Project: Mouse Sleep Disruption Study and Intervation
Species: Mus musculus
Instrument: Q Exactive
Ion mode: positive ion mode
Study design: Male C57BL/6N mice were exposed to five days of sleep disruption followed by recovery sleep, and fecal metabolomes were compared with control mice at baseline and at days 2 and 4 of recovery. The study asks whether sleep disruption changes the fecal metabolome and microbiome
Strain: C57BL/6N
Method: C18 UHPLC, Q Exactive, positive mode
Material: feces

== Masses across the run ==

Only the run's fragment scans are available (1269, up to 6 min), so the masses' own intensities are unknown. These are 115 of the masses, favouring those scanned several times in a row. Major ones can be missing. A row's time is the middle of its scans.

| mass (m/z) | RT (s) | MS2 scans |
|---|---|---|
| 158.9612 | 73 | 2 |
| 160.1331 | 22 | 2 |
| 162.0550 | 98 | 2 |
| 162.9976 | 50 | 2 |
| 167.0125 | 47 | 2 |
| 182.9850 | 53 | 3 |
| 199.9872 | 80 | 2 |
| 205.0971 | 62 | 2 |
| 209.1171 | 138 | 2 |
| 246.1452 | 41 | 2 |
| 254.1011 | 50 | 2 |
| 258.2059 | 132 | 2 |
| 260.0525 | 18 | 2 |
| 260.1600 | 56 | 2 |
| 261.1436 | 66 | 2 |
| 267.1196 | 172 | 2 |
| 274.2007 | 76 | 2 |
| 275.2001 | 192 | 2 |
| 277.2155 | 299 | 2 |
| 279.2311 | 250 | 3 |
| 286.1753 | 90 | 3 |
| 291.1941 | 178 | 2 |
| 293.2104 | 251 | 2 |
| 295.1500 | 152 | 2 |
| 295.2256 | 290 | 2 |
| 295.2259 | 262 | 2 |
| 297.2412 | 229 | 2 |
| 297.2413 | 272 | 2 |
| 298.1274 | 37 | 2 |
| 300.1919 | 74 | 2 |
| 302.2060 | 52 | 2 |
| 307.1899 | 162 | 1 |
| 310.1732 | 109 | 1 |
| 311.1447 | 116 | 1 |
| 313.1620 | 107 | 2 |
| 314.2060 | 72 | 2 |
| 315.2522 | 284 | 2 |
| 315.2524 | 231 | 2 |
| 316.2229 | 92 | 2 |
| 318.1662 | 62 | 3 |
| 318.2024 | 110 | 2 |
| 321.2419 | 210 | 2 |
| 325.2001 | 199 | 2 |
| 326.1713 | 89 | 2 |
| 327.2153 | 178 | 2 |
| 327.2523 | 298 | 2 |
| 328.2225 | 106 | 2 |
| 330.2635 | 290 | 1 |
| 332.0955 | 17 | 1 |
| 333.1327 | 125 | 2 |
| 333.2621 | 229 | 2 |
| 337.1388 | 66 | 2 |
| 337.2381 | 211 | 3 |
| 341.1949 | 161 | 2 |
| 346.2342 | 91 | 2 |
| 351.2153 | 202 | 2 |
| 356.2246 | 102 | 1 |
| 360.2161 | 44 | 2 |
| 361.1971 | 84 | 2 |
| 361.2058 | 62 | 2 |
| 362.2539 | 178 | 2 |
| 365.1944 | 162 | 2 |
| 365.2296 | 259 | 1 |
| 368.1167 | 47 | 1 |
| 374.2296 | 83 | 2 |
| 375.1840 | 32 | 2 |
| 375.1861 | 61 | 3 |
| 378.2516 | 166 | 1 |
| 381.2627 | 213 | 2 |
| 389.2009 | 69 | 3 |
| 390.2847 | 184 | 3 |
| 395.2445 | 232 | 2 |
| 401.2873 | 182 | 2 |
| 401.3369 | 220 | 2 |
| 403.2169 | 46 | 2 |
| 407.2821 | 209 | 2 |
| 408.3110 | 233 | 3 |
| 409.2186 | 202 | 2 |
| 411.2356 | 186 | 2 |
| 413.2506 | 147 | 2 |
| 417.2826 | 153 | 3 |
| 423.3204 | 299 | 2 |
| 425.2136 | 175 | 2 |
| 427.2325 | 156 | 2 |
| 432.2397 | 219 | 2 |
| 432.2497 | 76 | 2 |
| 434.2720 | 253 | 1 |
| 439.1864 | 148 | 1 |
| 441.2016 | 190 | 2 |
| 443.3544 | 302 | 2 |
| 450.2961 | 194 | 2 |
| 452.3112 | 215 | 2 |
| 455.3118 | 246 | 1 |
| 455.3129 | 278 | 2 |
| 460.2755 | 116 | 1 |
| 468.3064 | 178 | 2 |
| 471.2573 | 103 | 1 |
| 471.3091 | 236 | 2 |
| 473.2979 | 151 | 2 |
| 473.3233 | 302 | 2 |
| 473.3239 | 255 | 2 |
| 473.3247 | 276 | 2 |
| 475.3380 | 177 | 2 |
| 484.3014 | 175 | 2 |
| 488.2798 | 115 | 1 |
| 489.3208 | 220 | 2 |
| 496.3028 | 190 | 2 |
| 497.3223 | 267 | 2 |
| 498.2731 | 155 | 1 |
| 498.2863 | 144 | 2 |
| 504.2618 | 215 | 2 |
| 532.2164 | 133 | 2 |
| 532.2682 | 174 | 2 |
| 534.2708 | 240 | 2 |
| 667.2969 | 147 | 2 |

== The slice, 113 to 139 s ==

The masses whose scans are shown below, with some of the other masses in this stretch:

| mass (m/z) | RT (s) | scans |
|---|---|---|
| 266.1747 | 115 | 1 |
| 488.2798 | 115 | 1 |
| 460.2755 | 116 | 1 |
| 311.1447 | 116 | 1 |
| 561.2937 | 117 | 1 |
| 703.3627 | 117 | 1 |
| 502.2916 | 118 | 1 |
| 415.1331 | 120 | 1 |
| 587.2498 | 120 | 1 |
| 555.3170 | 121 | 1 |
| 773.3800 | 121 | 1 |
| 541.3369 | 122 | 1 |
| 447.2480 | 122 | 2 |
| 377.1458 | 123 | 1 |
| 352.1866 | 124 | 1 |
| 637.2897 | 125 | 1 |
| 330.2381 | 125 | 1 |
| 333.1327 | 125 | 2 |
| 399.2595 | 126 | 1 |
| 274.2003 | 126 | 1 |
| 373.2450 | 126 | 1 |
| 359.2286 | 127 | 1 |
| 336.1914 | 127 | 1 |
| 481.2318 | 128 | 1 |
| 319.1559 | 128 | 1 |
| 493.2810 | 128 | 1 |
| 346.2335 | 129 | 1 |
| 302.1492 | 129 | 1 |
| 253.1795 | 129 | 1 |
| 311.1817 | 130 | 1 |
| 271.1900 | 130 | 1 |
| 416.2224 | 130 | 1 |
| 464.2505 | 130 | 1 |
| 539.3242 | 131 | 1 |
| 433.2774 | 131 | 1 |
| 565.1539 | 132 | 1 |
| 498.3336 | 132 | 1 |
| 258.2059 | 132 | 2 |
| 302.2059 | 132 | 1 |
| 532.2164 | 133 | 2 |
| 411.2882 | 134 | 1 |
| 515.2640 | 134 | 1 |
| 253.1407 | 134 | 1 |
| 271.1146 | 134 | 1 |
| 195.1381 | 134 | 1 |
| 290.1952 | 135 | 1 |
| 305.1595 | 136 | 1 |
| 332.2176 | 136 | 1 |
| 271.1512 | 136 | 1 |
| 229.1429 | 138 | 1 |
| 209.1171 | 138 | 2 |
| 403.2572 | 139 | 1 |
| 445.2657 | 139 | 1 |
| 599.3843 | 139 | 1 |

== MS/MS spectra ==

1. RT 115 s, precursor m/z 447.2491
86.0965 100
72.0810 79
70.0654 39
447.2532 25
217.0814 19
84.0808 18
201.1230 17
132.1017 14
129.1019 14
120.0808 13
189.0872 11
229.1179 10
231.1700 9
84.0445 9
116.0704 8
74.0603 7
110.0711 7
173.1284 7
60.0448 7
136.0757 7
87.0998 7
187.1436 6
Formula candidates: C24H35N2O6+ 0.17. Small ions: 120.0808 C8H10N+, 116.0704 C5H10NO2+, 86.0965 C5H12N+, 84.0808 C5H10N+, 84.0445 C4H6NO+, 74.0603 C3H8NO+, 72.0810 C4H10N+, 70.0654 C4H8N+, 60.0448 C2H6NO+. Often a marker: 86.0965 (leucine or isoleucine immonium), 84.0808 (lysine or pipecolate immonium), 70.0654 (proline immonium); isomers are possible.

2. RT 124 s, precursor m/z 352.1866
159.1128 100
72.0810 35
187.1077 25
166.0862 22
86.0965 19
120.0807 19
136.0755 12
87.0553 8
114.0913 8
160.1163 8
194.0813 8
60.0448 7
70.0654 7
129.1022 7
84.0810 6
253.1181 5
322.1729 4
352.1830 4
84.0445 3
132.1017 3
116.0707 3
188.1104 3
[M+H]+ of C17H25N3O5; a weak lead is Val-Ser-Phe, CC(C)C(N)C(=O)NC(CO)C(=O)NC(Cc1ccccc1)C(=O)O or something close to it. Confidence 0.69. Likely class: Polypeptides.
Fragment ions:
60.0448 = C2H6NO+
70.0654 = C4H8N+
72.0810 = C4H10N+
84.0810 = C5H10N+
86.0965 = C5H12N+
87.0553 = C3H7N2O+
114.0913 = C6H12NO+
120.0807 = C8H10N+
129.1022 = C6H13N2O+
136.0755 = C8H10NO+
159.1128 = C7H15N2O2+
166.0862 = C9H12NO2+
187.1077 = C8H15N2O3+
194.0813 = C10H12NO3+
253.1181 = C12H17N2O4+ (C5H9NO lost)
352.1830 = precursor

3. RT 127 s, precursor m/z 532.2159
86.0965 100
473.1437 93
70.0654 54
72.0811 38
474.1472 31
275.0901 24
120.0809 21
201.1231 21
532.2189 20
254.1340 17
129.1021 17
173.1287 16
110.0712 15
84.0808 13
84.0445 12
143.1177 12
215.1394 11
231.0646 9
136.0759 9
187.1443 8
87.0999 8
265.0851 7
Precursor loses C3H9N to 473.1437. Small ions: 120.0809 C8H10N+, 86.0965 C5H12N+, 84.0808 C5H10N+, 84.0445 C4H6NO+, 72.0811 C4H10N+, 70.0654 C4H8N+. Often a marker: 120.0809 (phenylalanine immonium), 86.0965 (leucine or isoleucine immonium), 70.0654 (proline immonium); isomers are possible.

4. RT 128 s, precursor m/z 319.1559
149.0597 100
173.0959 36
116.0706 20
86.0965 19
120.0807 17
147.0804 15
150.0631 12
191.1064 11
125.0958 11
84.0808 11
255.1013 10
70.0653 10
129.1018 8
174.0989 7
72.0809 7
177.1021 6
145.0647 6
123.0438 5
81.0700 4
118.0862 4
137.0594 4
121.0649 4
Small ions: 120.0807 C8H10N+, 116.0706 C5H10NO2+, 86.0965 C5H12N+, 84.0808 C5H10N+, 72.0809 C4H10N+, 70.0653 C4H8N+. Often a marker: 120.0807 (phenylalanine immonium), 86.0965 (leucine or isoleucine immonium); isomers are possible.

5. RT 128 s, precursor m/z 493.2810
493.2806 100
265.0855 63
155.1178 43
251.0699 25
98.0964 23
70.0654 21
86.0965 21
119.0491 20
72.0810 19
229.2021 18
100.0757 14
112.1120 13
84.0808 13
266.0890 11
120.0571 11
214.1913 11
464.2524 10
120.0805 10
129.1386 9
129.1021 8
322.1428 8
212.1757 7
[M+H]+ of C28H36N4O4; a weak lead is O=C1C2c3cc(ccc3OC2c2ccc(O)cc2)C2CC(O)=NCCCN1CCCCNCCCN2 or something close to it. Confidence 0.51.
Fragment ions:
70.0654 = C4H8N+
72.0810 = C4H10N+
84.0808 = C5H10N+
86.0965 = C5H12N+
98.0964 = C6H12N+
100.0757 = C5H10NO+
112.1120 = C7H14N+
119.0491 = C8H7O+
120.0571 = C8H8O+•
120.0805 = C8H10N+
129.1021 = C6H13N2O+
129.1386 = C7H17N2+
155.1178 = C8H15N2O+
212.1757 = C11H22N3O+
214.1913 = C11H24N3O+
229.2021 = C11H25N4O+
251.0699 = C16H11O3+
265.0855 = C17H13O3+
322.1428 = C20H20NO3+
464.2524 = C27H34N3O4+ (CH3N lost)
493.2806 = precursor
Chance of each structure for C28H36N4O4 [M+H]+:
O=C1C2c3cc(ccc3OC2c2ccc(O)cc2)C2CC(O)=NCCCN1CCCCNCCCN2, p=0.35
O=C1CC2NCCCNCCCCN(CCCN1)C(=O)C=Cc1ccc(O)c(c1)Oc1ccc2cc1, p=0.12
O=C1CC2NCCCNCCCCN(CCCN1)C(=O)C1c3c(cccc32)OC1c1ccc(O)cc1, p=0.11
O=C1CC2NCCCCNCCCN(CCCN1)C(=O)C1c3cc2ccc3OC1c1ccc(O)cc1, p=0.06
something else, p=0.36

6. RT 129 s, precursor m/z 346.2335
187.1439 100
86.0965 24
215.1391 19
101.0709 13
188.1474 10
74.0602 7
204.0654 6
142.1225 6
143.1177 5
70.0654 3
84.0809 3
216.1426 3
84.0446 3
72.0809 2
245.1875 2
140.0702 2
Likely formula C16H31N3O5 ([M+H]+, ion C16H32N3O5+). Confidence 0.97. Likely class: Polypeptides.
Fragment ions:
74.0602 = C3H8NO+
86.0965 = C5H12N+
101.0709 = C4H9N2O+
142.1225 = C8H16NO+
143.1177 = C7H15N2O+
187.1439 = C9H19N2O2+
215.1391 = C10H19N2O3+
Chance of each structure for C16H31N3O5 [M+H]+:
Thr-Ile-Ile, CCC(C)C(NC(=O)C(NC(=O)C(N)C(C)O)C(C)CC)C(=O)O, p=0.13
Thr-Ile-Leu, CCC(C)C(NC(=O)C(N)C(C)O)C(=O)NC(CC(C)C)C(=O)O, p=0.07
Thr-Leu-Ile, CCC(C)C(NC(=O)C(CC(C)C)NC(=O)C(N)C(C)O)C(=O)O, p=0.05
something else, p=0.75

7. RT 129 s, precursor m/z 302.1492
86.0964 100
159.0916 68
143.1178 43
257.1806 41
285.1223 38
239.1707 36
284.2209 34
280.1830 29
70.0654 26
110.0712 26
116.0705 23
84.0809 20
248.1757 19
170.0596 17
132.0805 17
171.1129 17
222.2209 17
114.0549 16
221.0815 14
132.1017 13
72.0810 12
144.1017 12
Likely trp-pro, NC(Cc1c[nH]c2ccccc12)C(=O)N1CCCC1C(=O)O or a close isomer (C16H19N3O3, [M+H]+). Confidence 0.79. Likely class: Carboxylic acids and derivatives. A better scan would help confirm this.
Fragment ions:
70.0654 = C4H8N+
72.0810 = C4H10N+
84.0809 = C5H10N+
86.0964 = C5H12N+
110.0712 = C5H8N3+
114.0549 = C5H8NO2+
116.0705 = C5H10NO2+
132.0805 = C9H10N+
132.1017 = C6H14NO2+
143.1178 = C7H15N2O+
144.1017 = C7H14NO2+
159.0916 = C10H11N2+
170.0596 = C11H8NO+
171.1129 = C8H15N2O2+
285.1223 = C16H17N2O3+ (NH3 lost)

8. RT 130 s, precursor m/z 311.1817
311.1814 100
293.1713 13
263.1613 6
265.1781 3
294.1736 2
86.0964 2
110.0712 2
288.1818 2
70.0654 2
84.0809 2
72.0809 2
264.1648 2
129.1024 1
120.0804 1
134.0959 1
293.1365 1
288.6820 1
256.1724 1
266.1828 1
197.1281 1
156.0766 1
Formula candidates: C12H27N2O7+ 0.14. Precursor loses H2O to 293.1713, CH2O2 to 265.1781. Small ions: 134.0959 C9H12N+, 120.0804 C8H10N+, 86.0964 C5H12N+, 84.0809 C5H10N+, 72.0809 C4H10N+, 70.0654 C4H8N+. Often a marker: 86.0964 (leucine or isoleucine immonium); isomers are possible.

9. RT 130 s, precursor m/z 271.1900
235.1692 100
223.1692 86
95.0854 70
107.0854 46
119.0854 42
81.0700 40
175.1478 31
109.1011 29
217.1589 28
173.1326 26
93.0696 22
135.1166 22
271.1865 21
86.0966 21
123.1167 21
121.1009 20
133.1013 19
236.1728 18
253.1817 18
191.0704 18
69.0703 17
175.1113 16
Precursor loses 2 H2O to 235.1692, 3 H2O to 217.1589. Small ions: 135.1166 C10H15+, 123.1167 C9H15+, 121.1009 C9H13+, 109.1011 C8H13+, 107.0854 C8H11+, 95.0854 C7H11+, 93.0696 C7H9+, 86.0966 C5H12N+, 81.0700 C6H9+, 69.0703 C5H9+. Often a marker: 86.0966 (leucine or isoleucine immonium); isomers are possible.

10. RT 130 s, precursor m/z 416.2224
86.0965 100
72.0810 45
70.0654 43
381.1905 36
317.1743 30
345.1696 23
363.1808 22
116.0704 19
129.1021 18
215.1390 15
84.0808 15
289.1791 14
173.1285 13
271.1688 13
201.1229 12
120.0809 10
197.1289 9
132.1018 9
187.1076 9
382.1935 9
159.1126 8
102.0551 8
Small ions: 120.0809 C8H10N+, 116.0704 C5H10NO2+, 102.0551 C4H8NO2+, 86.0965 C5H12N+, 84.0808 C5H10N+, 72.0810 C4H10N+, 70.0654 C4H8N+. Often a marker: 86.0965 (leucine or isoleucine immonium), 84.0808 (lysine or pipecolate immonium), 70.0654 (proline immonium); isomers are possible.

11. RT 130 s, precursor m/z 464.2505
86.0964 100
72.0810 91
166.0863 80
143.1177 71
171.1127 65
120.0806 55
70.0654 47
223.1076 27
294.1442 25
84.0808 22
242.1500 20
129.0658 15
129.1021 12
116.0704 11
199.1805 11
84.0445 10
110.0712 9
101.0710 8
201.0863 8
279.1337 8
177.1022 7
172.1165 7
Small ions: 120.0806 C8H10N+, 116.0704 C5H10NO2+, 101.0710 C4H9N2O+, 86.0964 C5H12N+, 84.0808 C5H10N+, 84.0445 C4H6NO+, 72.0810 C4H10N+, 70.0654 C4H8N+. Often a marker: 120.0806 (phenylalanine immonium), 86.0964 (leucine or isoleucine immonium), 84.0808 (lysine or pipecolate immonium); isomers are possible.

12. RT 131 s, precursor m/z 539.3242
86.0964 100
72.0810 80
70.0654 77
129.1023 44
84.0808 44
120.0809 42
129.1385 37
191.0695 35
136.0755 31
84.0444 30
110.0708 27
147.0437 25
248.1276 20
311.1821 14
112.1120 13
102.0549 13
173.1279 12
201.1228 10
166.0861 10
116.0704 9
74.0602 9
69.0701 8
Likely formula C30H42N4O5 ([M+H]+, ion C30H43N4O5+). A better scan would help confirm this. Confidence 0.76.
Fragment ions:
69.0701 = C5H9+
70.0654 = C4H8N+
72.0810 = C4H10N+
74.0602 = C3H8NO+
84.0444 = C4H6NO+
84.0808 = C5H10N+
86.0964 = C5H12N+
102.0549 = C4H8NO2+
110.0708 = C5H8N3+
112.1120 = C7H14N+
116.0704 = C5H10NO2+
120.0809 = C8H10N+
129.1023 = C6H13N2O+
129.1385 = C7H17N2+
136.0755 = C8H10NO+
147.0437 = C9H7O2+
166.0861 = C9H12NO2+
173.1279 = C8H17N2O2+
191.0695 = C11H11O3+
201.1228 = C9H17N2O3+
248.1276 = C14H18NO3+
311.1821 = C15H25N3O4+•

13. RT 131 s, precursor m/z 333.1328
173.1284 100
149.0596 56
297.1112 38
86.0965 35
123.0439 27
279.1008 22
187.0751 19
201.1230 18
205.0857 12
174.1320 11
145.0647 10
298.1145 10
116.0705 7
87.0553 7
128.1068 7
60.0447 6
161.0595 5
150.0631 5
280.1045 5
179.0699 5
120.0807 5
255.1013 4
Precursor loses 2 H2O to 297.1112, 3 H2O to 279.1008, C6H10O4 to 187.0751. Small ions: 116.0705 C5H10NO2+, 87.0553 C3H7N2O+, 86.0965 C5H12N+, 60.0447 C2H6NO+. Often a marker: 86.0965 (leucine or isoleucine immonium); isomers are possible.

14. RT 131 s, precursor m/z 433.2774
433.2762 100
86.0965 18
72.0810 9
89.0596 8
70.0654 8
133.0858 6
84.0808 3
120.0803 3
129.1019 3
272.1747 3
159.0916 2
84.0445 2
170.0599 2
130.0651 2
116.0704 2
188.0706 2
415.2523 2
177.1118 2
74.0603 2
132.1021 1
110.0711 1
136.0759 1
Small ions: 130.0651 C9H8N+, 120.0803 C8H10N+, 116.0704 C5H10NO2+, 89.0596 C4H9O2+, 86.0965 C5H12N+, 84.0808 C5H10N+, 84.0445 C4H6NO+, 74.0603 C3H8NO+, 72.0810 C4H10N+, 70.0654 C4H8N+. Often a marker: 120.0803 (phenylalanine immonium), 89.0596 (polyethylene glycol unit), 86.0965 (leucine or isoleucine immonium); isomers are possible.

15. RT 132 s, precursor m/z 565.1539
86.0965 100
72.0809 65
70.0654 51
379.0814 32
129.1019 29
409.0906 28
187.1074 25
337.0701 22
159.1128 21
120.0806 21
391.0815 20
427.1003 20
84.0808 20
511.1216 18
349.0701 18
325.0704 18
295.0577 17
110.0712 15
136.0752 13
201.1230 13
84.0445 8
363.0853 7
Precursor loses 3 H2O to 511.1216. Small ions: 120.0806 C8H10N+, 86.0965 C5H12N+, 84.0808 C5H10N+, 84.0445 C4H6NO+, 72.0809 C4H10N+, 70.0654 C4H8N+. Often a marker: 120.0806 (phenylalanine immonium), 86.0965 (leucine or isoleucine immonium), 84.0808 (lysine or pipecolate immonium); isomers are possible.

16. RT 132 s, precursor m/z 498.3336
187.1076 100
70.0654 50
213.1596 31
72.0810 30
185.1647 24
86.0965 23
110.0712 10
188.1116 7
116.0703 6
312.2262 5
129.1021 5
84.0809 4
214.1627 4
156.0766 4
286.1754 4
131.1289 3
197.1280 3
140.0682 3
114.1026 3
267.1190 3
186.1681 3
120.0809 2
Small ions: 116.0703 C5H10NO2+, 86.0965 C5H12N+, 72.0810 C4H10N+, 70.0654 C4H8N+. Often a marker: 86.0965 (leucine or isoleucine immonium), 70.0654 (proline immonium); isomers are possible.

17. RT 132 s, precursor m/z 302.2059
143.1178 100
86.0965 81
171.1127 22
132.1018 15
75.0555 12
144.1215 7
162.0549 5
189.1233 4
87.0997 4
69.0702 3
Likely formula C14H27N3O4 ([M+H]+, ion C14H28N3O4+). Confidence 0.99.
Fragment ions:
75.0555 = C2H7N2O+
86.0965 = C5H12N+
132.1018 = C6H14NO2+
143.1178 = C7H15N2O+
162.0549 = C9H8NO2+
171.1127 = C8H15N2O2+
189.1233 = C8H17N2O3+
Chance of each structure for C14H27N3O4 [M+H]+:
Gly-Ile-Ile, CCC(C)C(NC(=O)C(NC(=O)CN)C(C)CC)C(=O)O, p=0.17
Gly-Leu-Ile, CCC(C)C(NC(=O)C(CC(C)C)NC(=O)CN)C(=O)O, p=0.05
Gly-Ile-Leu, CCC(C)C(NC(=O)CN)C(=O)NC(CC(C)C)C(=O)O, p=0.04
something else, p=0.74

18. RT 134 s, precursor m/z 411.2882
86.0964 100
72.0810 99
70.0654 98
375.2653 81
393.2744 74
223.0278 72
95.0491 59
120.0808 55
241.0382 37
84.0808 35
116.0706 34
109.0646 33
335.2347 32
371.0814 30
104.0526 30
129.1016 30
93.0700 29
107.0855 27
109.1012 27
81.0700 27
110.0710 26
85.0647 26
Formula candidates: C19H43N2O5S+ 0.39. Precursor loses 2 H2O to 375.2653. Small ions: 120.0808 C8H10N+, 116.0706 C5H10NO2+, 109.1012 C8H13+, 107.0855 C8H11+, 93.0700 C7H9+, 86.0964 C5H12N+, 84.0808 C5H10N+, 81.0700 C6H9+, 72.0810 C4H10N+, 70.0654 C4H8N+. Often a marker: 120.0808 (phenylalanine immonium), 86.0964 (leucine or isoleucine immonium), 84.0808 (lysine or pipecolate immonium); isomers are possible.

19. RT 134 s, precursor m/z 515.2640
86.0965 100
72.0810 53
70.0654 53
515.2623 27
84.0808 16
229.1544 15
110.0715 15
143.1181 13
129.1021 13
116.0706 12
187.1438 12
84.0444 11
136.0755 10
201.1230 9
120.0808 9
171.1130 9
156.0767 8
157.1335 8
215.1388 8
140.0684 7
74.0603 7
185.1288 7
Small ions: 120.0808 C8H10N+, 116.0706 C5H10NO2+, 86.0965 C5H12N+, 84.0808 C5H10N+, 84.0444 C4H6NO+, 74.0603 C3H8NO+, 72.0810 C4H10N+, 70.0654 C4H8N+. Often a marker: 86.0965 (leucine or isoleucine immonium), 84.0808 (lysine or pipecolate immonium), 70.0654 (proline immonium); isomers are possible.

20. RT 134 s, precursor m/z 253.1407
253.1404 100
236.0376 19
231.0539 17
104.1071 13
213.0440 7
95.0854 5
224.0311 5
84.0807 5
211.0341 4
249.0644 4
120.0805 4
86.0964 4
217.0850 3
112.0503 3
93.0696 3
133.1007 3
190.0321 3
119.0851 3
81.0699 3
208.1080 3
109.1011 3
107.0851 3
Small ions: 120.0805 C8H10N+, 109.1011 C8H13+, 104.1071 C5H14NO+, 95.0854 C7H11+, 86.0964 C5H12N+, 84.0807 C5H10N+, 81.0699 C6H9+. Often a marker: 120.0805 (phenylalanine immonium), 104.1071 (choline), 86.0964 (leucine or isoleucine immonium); isomers are possible.

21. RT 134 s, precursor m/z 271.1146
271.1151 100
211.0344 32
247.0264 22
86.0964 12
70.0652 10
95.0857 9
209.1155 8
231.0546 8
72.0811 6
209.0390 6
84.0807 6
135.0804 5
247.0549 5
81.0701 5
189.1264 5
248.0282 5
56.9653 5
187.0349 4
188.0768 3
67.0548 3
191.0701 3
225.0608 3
Small ions: 95.0857 C7H11+, 86.0964 C5H12N+, 84.0807 C5H10N+, 81.0701 C6H9+, 70.0652 C4H8N+, 67.0548 C5H7+. Often a marker: 86.0964 (leucine or isoleucine immonium), 84.0807 (lysine or pipecolate immonium), 70.0652 (proline immonium); isomers are possible.

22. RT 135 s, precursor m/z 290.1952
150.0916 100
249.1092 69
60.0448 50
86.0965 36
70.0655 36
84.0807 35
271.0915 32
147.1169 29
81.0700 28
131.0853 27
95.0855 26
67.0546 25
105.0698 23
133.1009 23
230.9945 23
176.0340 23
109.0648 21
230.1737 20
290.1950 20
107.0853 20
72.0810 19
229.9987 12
Best ion formula, uncertain: C14H28NO5+. This ion alone may not settle the call. Confidence 0.64.
Fragment ions:
60.0448 = C2H6NO+
67.0546 = C5H7+
70.0655 = C4H8N+
72.0810 = C4H10N+
81.0700 = C6H9+
84.0807 = C5H10N+
86.0965 = C5H12N+
95.0855 = C7H11+
105.0698 = C8H9+
107.0853 = C8H11+
109.0648 = C7H9O+
131.0853 = C10H11+
133.1009 = C10H13+
147.1169 = C11H15+
150.0916 = C9H12NO+
230.1737 = C12H24NO3+ (C2H4O2 lost)
290.1950 = precursor

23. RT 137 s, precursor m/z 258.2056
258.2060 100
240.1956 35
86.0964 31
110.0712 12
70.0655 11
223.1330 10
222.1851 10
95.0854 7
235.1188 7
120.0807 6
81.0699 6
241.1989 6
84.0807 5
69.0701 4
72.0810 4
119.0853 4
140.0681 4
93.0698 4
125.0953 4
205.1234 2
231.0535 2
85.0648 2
Likely formula C14H27NO3 ([M+H]+, ion C14H28NO3+). Confidence 0.79.
Fragment ions:
69.0701 = C5H9+
70.0655 = C4H8N+
72.0810 = C4H10N+
81.0699 = C6H9+
84.0807 = C5H10N+
85.0648 = C5H9O+
86.0964 = C5H12N+
93.0698 = C7H9+
95.0854 = C7H11+
119.0853 = C9H11+
120.0807 = C8H10N+
125.0953 = C8H13O+
222.1851 = C14H24NO+ (2 H2O lost)
240.1956 = C14H26NO2+ (H2O lost)
258.2060 = precursor
Chance of each structure for C14H27NO3 [M+H]+:
CC1NC(CCCCCCCC(=O)O)CCC1O, p=0.14
something else, p=0.86

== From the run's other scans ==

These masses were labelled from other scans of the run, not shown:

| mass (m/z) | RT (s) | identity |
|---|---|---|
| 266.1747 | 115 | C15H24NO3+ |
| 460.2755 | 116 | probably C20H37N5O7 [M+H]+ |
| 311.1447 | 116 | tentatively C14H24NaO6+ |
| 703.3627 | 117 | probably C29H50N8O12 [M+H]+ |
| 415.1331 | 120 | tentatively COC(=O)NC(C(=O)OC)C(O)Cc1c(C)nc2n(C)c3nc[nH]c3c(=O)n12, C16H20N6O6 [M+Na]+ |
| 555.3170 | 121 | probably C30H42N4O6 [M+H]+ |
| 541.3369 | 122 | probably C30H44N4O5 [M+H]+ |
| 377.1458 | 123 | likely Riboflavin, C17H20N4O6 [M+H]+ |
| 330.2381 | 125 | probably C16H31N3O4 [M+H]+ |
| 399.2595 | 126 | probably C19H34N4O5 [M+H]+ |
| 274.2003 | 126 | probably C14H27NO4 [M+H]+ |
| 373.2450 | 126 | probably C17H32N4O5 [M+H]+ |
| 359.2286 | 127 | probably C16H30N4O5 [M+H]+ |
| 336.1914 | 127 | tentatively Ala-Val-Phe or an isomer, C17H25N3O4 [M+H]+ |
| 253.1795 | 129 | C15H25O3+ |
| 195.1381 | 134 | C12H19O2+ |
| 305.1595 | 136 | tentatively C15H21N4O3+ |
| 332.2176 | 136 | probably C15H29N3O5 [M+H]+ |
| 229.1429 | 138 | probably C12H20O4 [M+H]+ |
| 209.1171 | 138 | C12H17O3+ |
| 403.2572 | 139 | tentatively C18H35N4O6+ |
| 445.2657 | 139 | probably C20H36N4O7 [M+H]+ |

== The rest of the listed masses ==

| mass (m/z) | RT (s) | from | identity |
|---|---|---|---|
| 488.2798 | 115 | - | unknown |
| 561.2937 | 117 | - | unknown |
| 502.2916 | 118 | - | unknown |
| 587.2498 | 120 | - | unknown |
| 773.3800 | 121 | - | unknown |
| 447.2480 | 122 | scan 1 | unknown |
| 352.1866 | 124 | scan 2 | tentatively Val-Ser-Phe or an isomer, C17H25N3O5 [M+H]+ |
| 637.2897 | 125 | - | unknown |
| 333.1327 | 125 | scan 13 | unknown |
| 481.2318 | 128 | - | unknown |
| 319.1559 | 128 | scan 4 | unknown |
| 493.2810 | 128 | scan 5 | tentatively O=C1C2c3cc(ccc3OC2c2ccc(O)cc2)C2CC(O)=NCCCN1CCCCNCCCN2 or an isomer, C28H36N4O4 [M+H]+ |
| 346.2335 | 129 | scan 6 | probably C16H31N3O5 [M+H]+ |
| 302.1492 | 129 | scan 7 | likely trp-pro or an isomer, C16H19N3O3 [M+H]+ |
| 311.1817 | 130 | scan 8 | unknown |
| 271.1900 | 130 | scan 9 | unknown |
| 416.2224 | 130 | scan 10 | unknown |
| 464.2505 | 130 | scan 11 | unknown |
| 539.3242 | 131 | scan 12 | probably C30H42N4O5 [M+H]+ |
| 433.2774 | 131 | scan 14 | unknown |
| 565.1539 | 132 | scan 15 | unknown |
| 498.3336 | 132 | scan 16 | unknown |
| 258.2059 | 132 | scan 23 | probably C14H27NO3 [M+H]+ |
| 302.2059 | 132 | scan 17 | probably C14H27N3O4 [M+H]+ |
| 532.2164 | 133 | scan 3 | unknown |
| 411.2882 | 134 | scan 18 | unknown |
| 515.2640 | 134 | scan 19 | unknown |
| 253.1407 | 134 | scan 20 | unknown |
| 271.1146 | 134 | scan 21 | unknown |
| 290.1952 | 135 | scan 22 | tentatively C14H28NO5+ |
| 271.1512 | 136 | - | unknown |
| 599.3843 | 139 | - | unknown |